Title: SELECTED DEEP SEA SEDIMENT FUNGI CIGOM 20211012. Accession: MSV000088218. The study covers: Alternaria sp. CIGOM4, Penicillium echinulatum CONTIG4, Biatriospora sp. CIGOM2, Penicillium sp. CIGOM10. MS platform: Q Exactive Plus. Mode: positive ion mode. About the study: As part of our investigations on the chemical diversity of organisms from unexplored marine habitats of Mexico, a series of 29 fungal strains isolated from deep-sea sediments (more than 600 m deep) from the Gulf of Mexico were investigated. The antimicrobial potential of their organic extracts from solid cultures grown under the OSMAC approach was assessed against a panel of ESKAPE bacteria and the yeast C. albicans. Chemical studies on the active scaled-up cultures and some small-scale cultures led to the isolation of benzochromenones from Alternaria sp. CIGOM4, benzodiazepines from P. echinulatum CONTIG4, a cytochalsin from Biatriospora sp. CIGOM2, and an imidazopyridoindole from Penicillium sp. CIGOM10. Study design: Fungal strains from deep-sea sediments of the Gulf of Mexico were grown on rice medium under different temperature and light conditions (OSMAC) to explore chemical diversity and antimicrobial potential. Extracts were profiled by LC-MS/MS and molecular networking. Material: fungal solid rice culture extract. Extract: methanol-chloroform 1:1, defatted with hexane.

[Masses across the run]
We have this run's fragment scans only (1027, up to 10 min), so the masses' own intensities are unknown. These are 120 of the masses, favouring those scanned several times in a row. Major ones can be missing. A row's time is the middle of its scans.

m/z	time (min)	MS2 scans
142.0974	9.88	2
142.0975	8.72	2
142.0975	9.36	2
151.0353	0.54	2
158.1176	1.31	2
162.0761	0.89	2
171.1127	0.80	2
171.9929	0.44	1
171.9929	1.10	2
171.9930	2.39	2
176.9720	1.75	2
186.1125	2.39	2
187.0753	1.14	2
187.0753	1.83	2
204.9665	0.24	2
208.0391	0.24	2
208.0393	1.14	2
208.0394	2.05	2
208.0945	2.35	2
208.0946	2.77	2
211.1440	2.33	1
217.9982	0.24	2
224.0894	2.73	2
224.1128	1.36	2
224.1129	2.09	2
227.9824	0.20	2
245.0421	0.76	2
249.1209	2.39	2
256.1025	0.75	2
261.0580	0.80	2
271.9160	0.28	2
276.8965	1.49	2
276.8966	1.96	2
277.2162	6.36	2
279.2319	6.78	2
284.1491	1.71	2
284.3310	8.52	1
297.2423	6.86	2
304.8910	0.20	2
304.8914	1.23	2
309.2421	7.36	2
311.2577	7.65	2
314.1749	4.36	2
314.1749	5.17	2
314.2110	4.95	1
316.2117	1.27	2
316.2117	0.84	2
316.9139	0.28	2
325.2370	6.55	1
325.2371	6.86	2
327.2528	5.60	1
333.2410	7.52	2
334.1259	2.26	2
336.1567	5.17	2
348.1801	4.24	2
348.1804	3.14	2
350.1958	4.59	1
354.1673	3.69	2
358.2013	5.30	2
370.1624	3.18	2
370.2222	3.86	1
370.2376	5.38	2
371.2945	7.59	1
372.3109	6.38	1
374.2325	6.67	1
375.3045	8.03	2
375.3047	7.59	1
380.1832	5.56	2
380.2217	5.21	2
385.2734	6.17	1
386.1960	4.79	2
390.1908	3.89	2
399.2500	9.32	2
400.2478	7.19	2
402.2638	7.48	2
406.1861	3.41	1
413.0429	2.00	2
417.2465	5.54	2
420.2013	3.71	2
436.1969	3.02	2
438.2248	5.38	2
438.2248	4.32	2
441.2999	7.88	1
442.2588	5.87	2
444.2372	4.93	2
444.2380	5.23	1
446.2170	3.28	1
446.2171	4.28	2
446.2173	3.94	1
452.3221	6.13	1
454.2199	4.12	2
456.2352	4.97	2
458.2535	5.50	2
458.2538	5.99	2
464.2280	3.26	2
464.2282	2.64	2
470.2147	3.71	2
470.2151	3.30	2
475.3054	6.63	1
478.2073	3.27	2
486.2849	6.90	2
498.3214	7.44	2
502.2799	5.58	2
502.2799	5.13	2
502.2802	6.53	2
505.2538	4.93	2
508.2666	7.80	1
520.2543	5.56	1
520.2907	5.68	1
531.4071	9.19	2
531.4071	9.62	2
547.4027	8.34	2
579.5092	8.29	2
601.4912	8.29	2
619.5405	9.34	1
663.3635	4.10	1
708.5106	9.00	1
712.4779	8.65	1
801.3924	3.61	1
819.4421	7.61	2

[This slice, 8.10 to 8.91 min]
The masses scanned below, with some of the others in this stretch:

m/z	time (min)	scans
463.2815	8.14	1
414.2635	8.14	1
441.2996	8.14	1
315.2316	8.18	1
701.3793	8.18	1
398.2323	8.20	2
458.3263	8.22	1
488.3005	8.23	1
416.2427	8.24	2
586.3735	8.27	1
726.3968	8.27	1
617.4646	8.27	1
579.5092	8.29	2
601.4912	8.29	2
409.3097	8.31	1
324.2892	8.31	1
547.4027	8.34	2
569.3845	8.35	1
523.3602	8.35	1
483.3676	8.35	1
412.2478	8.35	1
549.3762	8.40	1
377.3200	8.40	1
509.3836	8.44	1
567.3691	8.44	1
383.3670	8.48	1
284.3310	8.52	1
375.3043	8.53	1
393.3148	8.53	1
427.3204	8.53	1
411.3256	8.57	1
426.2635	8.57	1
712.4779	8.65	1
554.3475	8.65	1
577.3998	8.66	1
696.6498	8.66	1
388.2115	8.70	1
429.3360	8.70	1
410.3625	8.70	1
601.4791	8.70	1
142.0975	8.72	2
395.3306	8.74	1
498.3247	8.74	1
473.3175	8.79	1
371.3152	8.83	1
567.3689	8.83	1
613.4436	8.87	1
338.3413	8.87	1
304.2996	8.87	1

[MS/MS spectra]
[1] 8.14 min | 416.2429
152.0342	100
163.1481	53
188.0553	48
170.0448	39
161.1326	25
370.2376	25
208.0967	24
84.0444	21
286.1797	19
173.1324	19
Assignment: Ion formula C24H34NO5+; adduct and structure open.
Peak assignments:
m/z 370.2376 C23H32NO3+ loss of CH2O2
m/z 286.1797 C18H24NO2+
m/z 208.0967 C11H14NO3+
m/z 188.0553 C7H10NO5+
m/z 170.0448 C7H8NO4+
m/z 163.1481 C12H19+
m/z 152.0342 C7H6NO3+
m/z 84.0444 C4H6NO+

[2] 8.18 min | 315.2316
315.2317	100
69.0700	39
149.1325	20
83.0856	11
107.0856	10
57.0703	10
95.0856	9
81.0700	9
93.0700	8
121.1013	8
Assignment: Ion formula C21H31O2+; adduct and structure open.
Peak assignments:
m/z 315.2317 C21H31O2+ precursor
m/z 149.1325 C11H17+
m/z 121.1013 C9H13+
m/z 107.0856 C8H11+
m/z 95.0856 C7H11+
m/z 93.0700 C7H9+
m/z 83.0856 C6H11+
m/z 81.0700 C6H9+
m/z 69.0700 C5H9+
m/z 57.0703 C4H9+

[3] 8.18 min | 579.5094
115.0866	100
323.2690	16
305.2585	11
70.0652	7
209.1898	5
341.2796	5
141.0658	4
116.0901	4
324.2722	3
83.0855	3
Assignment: Best ion formula, uncertain: C35H67N2O4+. Likely class: Carboxylic acids and derivatives.
Peak assignments:
m/z 341.2796 C19H37N2O3+
m/z 323.2690 C19H35N2O2+
m/z 305.2585 C19H33N2O+
m/z 209.1898 C14H25O+
m/z 115.0866 C5H11N2O+
m/z 70.0652 C4H8N+

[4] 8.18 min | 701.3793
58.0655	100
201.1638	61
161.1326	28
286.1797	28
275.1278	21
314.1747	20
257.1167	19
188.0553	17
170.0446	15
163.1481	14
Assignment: By mass alone: 163.1481 C12H19+, 58.0655 C3H8N+. Candidate ion formulas, none certain: C41H53N2O8+, score 0.16.

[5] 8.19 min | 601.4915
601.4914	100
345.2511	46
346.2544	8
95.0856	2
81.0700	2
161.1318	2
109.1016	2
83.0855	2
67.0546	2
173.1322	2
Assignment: Best ion formula, uncertain: C35H66N2NaO4+. Another ion of the same compound would help confirm this.
Peak assignments:
m/z 601.4914 C35H66N2NaO4+ precursor
m/z 345.2511 C19H34N2NaO2+
m/z 109.1016 C8H13+
m/z 95.0856 C7H11+
m/z 81.0700 C6H9+

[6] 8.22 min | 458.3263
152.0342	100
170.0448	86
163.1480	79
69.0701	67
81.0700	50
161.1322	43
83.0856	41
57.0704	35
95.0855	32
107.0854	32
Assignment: Best ion formula, uncertain: C28H44NO4+.
Peak assignments:
m/z 170.0448 C7H8NO4+
m/z 163.1480 C12H19+
m/z 152.0342 C7H6NO3+
m/z 107.0854 C8H11+
m/z 95.0855 C7H11+
m/z 83.0856 C6H11+
m/z 81.0700 C6H9+
m/z 69.0701 C5H9+
m/z 57.0704 C4H9+

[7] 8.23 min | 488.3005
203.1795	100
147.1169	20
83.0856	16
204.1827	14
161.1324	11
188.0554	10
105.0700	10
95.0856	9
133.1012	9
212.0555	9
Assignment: Ion formula C28H42NO6+; adduct and structure open.
Peak assignments:
m/z 212.0555 C9H10NO5+
m/z 203.1795 C15H23+
m/z 188.0554 C7H10NO5+
m/z 147.1169 C11H15+
m/z 133.1012 C10H13+
m/z 105.0700 C8H9+
m/z 95.0856 C7H11+
m/z 83.0856 C6H11+

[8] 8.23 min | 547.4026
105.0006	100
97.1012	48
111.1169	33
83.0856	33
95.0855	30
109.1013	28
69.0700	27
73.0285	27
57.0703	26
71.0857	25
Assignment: Ion C30H59O6S+, likely [M+H]+ of C30H58O6S; structure open.
Peak assignments:
m/z 111.1169 C8H15+
m/z 109.1013 C8H13+
m/z 105.0006 C3H5O2S+
m/z 97.1012 C7H13+
m/z 95.0855 C7H11+
m/z 83.0856 C6H11+
m/z 73.0285 C3H5O2+
m/z 71.0857 C5H11+
m/z 69.0700 C5H9+
m/z 57.0703 C4H9+
Possible structures for C30H58O6S [M+H]+ (probability):
CCCCCCCCCCC(O)COC(=O)CCSCCC(=O)OCC(O)CCCCCCCCCC (in silico), p=8%
O=C(CCSCCC(=O)OCCCCCCCCCCCCO)OCCCCCCCCCCCCO (in silico), p=3%
not listed, p=89%

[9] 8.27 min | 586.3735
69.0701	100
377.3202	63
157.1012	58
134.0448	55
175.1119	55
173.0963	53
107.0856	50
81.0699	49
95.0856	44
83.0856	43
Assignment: Ion C34H52NO7+, likely [M+H]+ of C34H51NO7; structure open.
Peak assignments:
m/z 377.3202 C28H41+
m/z 175.1119 C12H15O+
m/z 173.0963 C12H13O+
m/z 157.1012 C12H13+
m/z 134.0448 C4H8NO4+
m/z 107.0856 C8H11+
m/z 95.0856 C7H11+
m/z 83.0856 C6H11+
m/z 81.0699 C6H9+
m/z 69.0701 C5H9+

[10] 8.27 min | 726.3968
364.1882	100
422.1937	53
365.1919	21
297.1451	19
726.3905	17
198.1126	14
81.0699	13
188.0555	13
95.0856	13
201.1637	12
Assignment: By mass alone: 95.0856 C7H11+, 81.0699 C6H9+.

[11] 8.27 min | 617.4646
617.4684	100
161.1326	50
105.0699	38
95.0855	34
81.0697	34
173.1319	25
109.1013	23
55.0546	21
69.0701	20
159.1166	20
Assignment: By mass alone: 109.1013 C8H13+, 105.0699 C8H9+, 95.0855 C7H11+, 81.0697 C6H9+, 69.0701 C5H9+, 55.0546 C4H7+.

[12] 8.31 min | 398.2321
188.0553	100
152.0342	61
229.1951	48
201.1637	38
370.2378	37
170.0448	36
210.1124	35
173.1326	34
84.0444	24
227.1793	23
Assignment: Ion C24H32NO4+, likely [M+H]+ of C24H31NO4; structure open.
Peak assignments:
m/z 370.2378 C23H32NO3+ loss of CO
m/z 229.1951 C17H25+
m/z 227.1793 C17H23+
m/z 210.1124 C11H16NO3+
m/z 201.1637 C15H21+
m/z 170.0448 C7H8NO4+
m/z 152.0342 C7H6NO3+
m/z 84.0444 C4H6NO+
Possible structures for C24H31NO4 [M+H]+ (probability):
Altercrasin E, CC=CC1C=C2C=CC3CC(C)CCC3C2(C)C(=O)C12C(=O)NC(C(C)O)C2=O, p=15%
CC=CC=CC1C=CC2CC(C)C=CC2C1(C)C(O)=C1C(=O)NC(C(C)O)C1=O (in silico), p=10%
not listed, p=75%

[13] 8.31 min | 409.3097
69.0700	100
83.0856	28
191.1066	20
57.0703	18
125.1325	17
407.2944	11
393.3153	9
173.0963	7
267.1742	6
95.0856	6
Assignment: Ion formula C28H41O2+; adduct and structure open.
Peak assignments:
m/z 267.1742 C19H23O+
m/z 191.1066 C12H15O2+
m/z 173.0963 C12H13O+
m/z 125.1325 C9H17+
m/z 95.0856 C7H11+
m/z 83.0856 C6H11+
m/z 69.0700 C5H9+
m/z 57.0703 C4H9+
Possible structures for C28H40O2 [M+H]+ (probability):
Tricholimbrin C, Cc1c2c(cc3c1CCC1(C)C3C(=O)CC1C(C)C=CC(C)C(C)C)CCC(O)C2, p=7%
Citreoanthrasteroide A, Cc1c2c(cc3c1C(=O)CC1(C)C3CCC1C(C)C=CC(C)C(C)C)CCC(O)C2, p=3%
not listed, p=90%

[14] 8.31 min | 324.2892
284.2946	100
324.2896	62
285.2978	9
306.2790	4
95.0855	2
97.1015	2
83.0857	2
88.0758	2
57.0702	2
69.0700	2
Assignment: Ion formula C20H38NO2+; adduct and structure open.

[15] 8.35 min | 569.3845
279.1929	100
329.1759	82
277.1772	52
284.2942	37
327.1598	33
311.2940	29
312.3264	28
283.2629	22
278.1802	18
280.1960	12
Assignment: Comes out with scan 8, and the two masses fit one molecule, C30H58O6S, as [M+H]+ there and [M+Na]+ here. The ion is then C30H58NaO6S+.
Peak assignments:
m/z 329.1759 C15H30NaO4S+
m/z 327.1598 C15H28NaO4S+
m/z 311.2940 C20H39O2+
m/z 283.2629 C18H35O2+
m/z 279.1929 C15H28NaO3+
m/z 277.1772 C15H26NaO3+

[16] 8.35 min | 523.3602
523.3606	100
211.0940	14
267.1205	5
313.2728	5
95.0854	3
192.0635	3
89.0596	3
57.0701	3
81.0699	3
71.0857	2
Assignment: Best ion formula, uncertain: C28H52NaO7+.
Peak assignments:
m/z 523.3606 C28H52NaO7+ precursor
m/z 313.2728 C19H37O3+
m/z 267.1205 C12H20NaO5+
m/z 211.0940 C9H16NaO4+
m/z 95.0854 C7H11+
m/z 81.0699 C6H9+
m/z 71.0857 C5H11+
m/z 57.0701 C4H9+

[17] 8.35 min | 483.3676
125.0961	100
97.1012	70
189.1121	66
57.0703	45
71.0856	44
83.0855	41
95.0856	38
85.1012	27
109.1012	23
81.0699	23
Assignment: Candidate ion formulas, none certain: C28H51O6+, score 0.88. Top candidate: [M+H]+ of C28H50O6. Under C28H51O6+: assigned product ions: 189.1121 C9H17O4+, 125.0961 C8H13O+, 109.1012 C8H13+, 97.1012 C7H13+, 95.0856 C7H11+, 85.1012 C6H13+, 83.0855 C6H11+, 81.0699 C6H9+, 71.0856 C5H11+, 57.0703 C4H9+.

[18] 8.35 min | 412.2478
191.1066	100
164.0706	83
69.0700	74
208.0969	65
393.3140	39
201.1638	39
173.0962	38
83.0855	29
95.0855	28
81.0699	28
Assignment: Candidate ion formulas, none certain: C25H34NO4+, score 0.84. Top candidate: [M+H]+ of C25H33NO4. Under C25H34NO4+: assigned product ions: 208.0969 C11H14NO3+, 201.1638 C15H21+, 191.1066 C12H15O2+, 173.0962 C12H13O+, 164.0706 C9H10NO2+, 95.0855 C7H11+, 83.0855 C6H11+, 81.0699 C6H9+, 69.0700 C5H9+.

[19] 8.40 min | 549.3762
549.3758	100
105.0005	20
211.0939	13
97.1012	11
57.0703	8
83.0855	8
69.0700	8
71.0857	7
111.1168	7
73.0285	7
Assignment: By mass alone: 111.1168 C8H15+, 97.1012 C7H13+, 83.0855 C6H11+, 73.0285 C3H5O2+, 71.0857 C5H11+, 69.0700 C5H9+, 57.0703 C4H9+.

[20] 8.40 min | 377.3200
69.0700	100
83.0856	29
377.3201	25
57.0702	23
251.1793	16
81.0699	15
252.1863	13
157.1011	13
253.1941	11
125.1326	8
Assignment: Ion formula C28H41+; adduct and structure open.
Peak assignments:
m/z 377.3201 C28H41+ precursor
m/z 252.1863 C19H24+•
m/z 251.1793 C19H23+
m/z 157.1011 C12H13+
m/z 125.1326 C9H17+
m/z 83.0856 C6H11+
m/z 81.0699 C6H9+
m/z 69.0700 C5H9+
m/z 57.0702 C4H9+

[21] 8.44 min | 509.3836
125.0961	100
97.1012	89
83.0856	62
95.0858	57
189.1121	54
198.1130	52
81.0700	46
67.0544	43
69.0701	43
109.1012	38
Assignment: Best ion formula, uncertain: C30H53O6+.
Peak assignments:
m/z 189.1121 C9H17O4+
m/z 125.0961 C8H13O+
m/z 109.1012 C8H13+
m/z 97.1012 C7H13+
m/z 95.0858 C7H11+
m/z 83.0856 C6H11+
m/z 81.0700 C6H9+
m/z 69.0701 C5H9+
m/z 67.0544 C5H7+

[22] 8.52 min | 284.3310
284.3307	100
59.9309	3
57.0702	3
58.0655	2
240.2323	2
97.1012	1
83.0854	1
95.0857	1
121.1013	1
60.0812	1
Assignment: Best ion formula, uncertain: C19H42N+.

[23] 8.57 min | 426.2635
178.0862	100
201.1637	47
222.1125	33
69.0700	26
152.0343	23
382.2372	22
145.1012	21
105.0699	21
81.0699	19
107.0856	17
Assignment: Best ion formula, uncertain: C26H36NO4+.
Peak assignments:
m/z 382.2372 C24H32NO3+ loss of C2H4O
m/z 222.1125 C12H16NO3+
m/z 201.1637 C15H21+
m/z 178.0862 C10H12NO2+
m/z 152.0343 C7H6NO3+
m/z 145.1012 C11H13+
m/z 107.0856 C8H11+
m/z 105.0699 C8H9+
m/z 81.0699 C6H9+
m/z 69.0700 C5H9+

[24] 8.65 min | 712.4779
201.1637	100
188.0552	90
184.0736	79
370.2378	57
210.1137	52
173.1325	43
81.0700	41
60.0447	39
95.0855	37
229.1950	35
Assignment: Candidate ion formulas, none certain: C42H66NO8+, score 0.71. Top candidate: [M+H]+ of C42H65NO8. Under C42H66NO8+: fragment formulas: 370.2378 C23H32NO3+, 229.1950 C17H25+, 201.1637 C15H21+, 188.0552 C7H10NO5+, 95.0855 C7H11+, 81.0700 C6H9+, 60.0447 C2H6NO+.

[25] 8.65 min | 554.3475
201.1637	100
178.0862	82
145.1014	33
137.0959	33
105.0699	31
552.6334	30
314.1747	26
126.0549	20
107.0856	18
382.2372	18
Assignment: By mass alone: 145.1014 C11H13+, 137.0959 C9H13O+, 126.0549 C6H8NO2+, 107.0856 C8H11+, 105.0699 C8H9+.

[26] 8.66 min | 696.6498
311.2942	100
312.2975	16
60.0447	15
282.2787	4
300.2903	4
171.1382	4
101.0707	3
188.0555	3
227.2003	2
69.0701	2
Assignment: Best ion formula, uncertain: C43H86NO5+.
Peak assignments:
m/z 311.2942 C20H39O2+
m/z 300.2903 C18H38NO2+
m/z 282.2787 C18H36NO+

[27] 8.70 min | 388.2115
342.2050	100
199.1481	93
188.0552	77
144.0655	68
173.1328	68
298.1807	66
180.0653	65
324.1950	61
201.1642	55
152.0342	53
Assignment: Ion C22H30NO5+, likely [M+H]+ of C22H29NO5; structure open.
Peak assignments:
m/z 324.1950 C21H26NO2+ loss of CH2O2 + H2O
m/z 298.1807 C19H24NO2+ loss of C3H6O3
m/z 201.1642 C15H21+
m/z 199.1481 C15H19+
m/z 188.0552 C7H10NO5+
m/z 180.0653 C9H10NO3+
m/z 152.0342 C7H6NO3+
m/z 144.0655 C6H10NO3+

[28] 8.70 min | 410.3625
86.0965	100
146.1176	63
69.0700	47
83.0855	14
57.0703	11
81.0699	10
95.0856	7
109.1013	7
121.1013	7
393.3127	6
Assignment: Ion C25H48NO3+, likely [M+H]+ of C25H47NO3; structure open.
Peak assignments:
m/z 146.1176 C7H16NO2+
m/z 121.1013 C9H13+
m/z 109.1013 C8H13+
m/z 95.0856 C7H11+
m/z 86.0965 C5H12N+
m/z 83.0855 C6H11+
m/z 81.0699 C6H9+
m/z 69.0700 C5H9+
m/z 57.0703 C4H9+

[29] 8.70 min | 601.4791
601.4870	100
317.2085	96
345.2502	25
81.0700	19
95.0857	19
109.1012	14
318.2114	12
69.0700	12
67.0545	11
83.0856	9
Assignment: By mass alone: 109.1012 C8H13+, 95.0857 C7H11+, 83.0856 C6H11+, 81.0700 C6H9+, 69.0700 C5H9+, 67.0545 C5H7+.

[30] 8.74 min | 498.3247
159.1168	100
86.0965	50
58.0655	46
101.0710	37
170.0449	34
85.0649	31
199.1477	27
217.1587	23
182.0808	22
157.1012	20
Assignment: Candidate ion formulas, none certain: C27H48NO5S+, score 0.81. Top candidate: [M+H]+ of C27H47NO5S. Under C27H48NO5S+: assigned product ions: 217.1587 C15H21O+, 199.1477 C15H19+, 182.0808 C9H12NO3+, 170.0449 C7H8NO4+, 157.1012 C12H13+, 86.0965 C5H12N+, 85.0649 C5H9O+, 58.0655 C3H8N+.

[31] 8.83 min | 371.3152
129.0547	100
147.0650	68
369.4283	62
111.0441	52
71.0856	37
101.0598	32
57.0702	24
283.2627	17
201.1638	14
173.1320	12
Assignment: [M+H]+ of C22H42O4, probably Di(2-ethylhexyl) adipate, CCCCC(CC)COC(=O)CCCCC(=O)OCC(CC)CCCC. Likely class: Fatty Acyls.
Peak assignments:
m/z 283.2627 C18H35O2+ loss of C4H8O2
m/z 201.1638 C15H21+
m/z 147.0650 C6H11O4+
m/z 129.0547 C6H9O3+
m/z 111.0441 C6H7O2+
m/z 101.0598 C5H9O2+
m/z 71.0856 C5H11+
m/z 57.0702 C4H9+ from *CCCC
Possible structures for C22H42O4 [M+H]+ (probability):
Di(2-ethylhexyl) adipate, CCCCC(CC)COC(=O)CCCCC(=O)OCC(CC)CCCC, p=84%
not listed, p=16%

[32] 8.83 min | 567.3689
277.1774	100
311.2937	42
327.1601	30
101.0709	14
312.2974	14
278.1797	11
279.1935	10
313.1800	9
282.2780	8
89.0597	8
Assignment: By mass alone: 101.0709 C4H9N2O+, 89.0597 C4H9O2+.

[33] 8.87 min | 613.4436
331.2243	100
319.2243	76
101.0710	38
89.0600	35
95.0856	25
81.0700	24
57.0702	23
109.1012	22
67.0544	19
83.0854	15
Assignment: By mass alone: 109.1012 C8H13+, 101.0710 C4H9N2O+, 95.0856 C7H11+, 89.0600 C4H9O2+, 83.0854 C6H11+, 81.0700 C6H9+, 67.0544 C5H7+, 57.0702 C4H9+.

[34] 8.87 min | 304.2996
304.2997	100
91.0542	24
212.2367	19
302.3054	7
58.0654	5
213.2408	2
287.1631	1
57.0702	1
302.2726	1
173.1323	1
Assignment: [M]+ of C21H38N; probably Benzododecinium, CCCCCCCCCCCC[N+](C)(C)Cc1ccccc1 or a near isomer.
Peak assignments:
m/z 304.2997 C21H38N+ precursor
m/z 212.2367 C14H30N+ loss of C7H8
m/z 91.0542 C7H7+
m/z 58.0654 C3H8N+
m/z 57.0702 C4H9+

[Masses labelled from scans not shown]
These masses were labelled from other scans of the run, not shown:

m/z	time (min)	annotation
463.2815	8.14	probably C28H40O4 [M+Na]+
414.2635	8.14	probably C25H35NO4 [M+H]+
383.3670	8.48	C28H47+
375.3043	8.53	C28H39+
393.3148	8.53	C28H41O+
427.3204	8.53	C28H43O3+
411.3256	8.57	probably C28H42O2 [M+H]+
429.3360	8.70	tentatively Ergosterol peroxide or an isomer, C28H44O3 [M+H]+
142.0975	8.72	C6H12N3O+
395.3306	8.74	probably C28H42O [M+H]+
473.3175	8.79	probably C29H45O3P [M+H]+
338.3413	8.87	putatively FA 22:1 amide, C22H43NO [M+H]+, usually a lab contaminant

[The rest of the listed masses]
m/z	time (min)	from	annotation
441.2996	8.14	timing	probably [M+H]+ of the molecule that gives 463.2815 (C28H40O4)
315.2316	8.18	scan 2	C21H31O2+
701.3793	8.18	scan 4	unassigned
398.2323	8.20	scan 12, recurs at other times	probably C24H31NO4 [M+H]+ (perhaps background, or a peak's tail)
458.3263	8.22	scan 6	tentatively C28H44NO4+
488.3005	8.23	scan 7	C28H42NO6+
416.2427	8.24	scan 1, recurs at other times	C24H34NO5+ (perhaps background, or a peak's tail)
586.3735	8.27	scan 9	probably C34H51NO7 [M+H]+
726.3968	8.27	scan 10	unassigned
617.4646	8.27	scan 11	unassigned
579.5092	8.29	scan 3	tentatively C35H67N2O4+
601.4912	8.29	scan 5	tentatively C35H66N2NaO4+
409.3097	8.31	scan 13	C28H41O2+
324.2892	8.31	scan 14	C20H38NO2+
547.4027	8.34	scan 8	probably C30H58O6S [M+H]+
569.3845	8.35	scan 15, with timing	probably [M+Na]+ of the molecule that gives 547.4027 (C30H58O6S)
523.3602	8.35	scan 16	tentatively C28H52NaO7+
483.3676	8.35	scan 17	unassigned
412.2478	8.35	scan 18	unassigned
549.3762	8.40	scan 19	unassigned
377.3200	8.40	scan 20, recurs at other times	C28H41+ (perhaps background, or a peak's tail)
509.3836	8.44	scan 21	tentatively C30H53O6+
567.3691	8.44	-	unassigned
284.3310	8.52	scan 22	tentatively C19H42N+
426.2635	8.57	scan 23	tentatively C26H36NO4+
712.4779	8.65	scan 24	unassigned
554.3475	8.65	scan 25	unassigned
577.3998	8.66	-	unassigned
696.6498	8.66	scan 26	tentatively C43H86NO5+
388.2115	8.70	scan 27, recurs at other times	probably C22H29NO5 [M+H]+ (perhaps background, or a peak's tail)
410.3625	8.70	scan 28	probably C25H47NO3 [M+H]+
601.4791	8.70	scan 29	unassigned
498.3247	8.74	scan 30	unassigned
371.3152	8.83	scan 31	likely Di(2-ethylhexyl) adipate, C22H42O4 [M+H]+, usually a lab contaminant
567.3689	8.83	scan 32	unassigned
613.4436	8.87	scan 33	unassigned
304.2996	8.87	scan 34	likely Benzododecinium or an isomer, C21H38N [M]+, usually a lab contaminant

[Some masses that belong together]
- At 8.14 min, 2 masses probably come from one molecule, C28H40O4: 463.2815 [M+Na]+ and 441.2996 [M+H]+.
- At 8.34 min, 2 masses probably come from one molecule, C30H58O6S: 547.4027 [M+H]+ and 569.3845 [M+Na]+.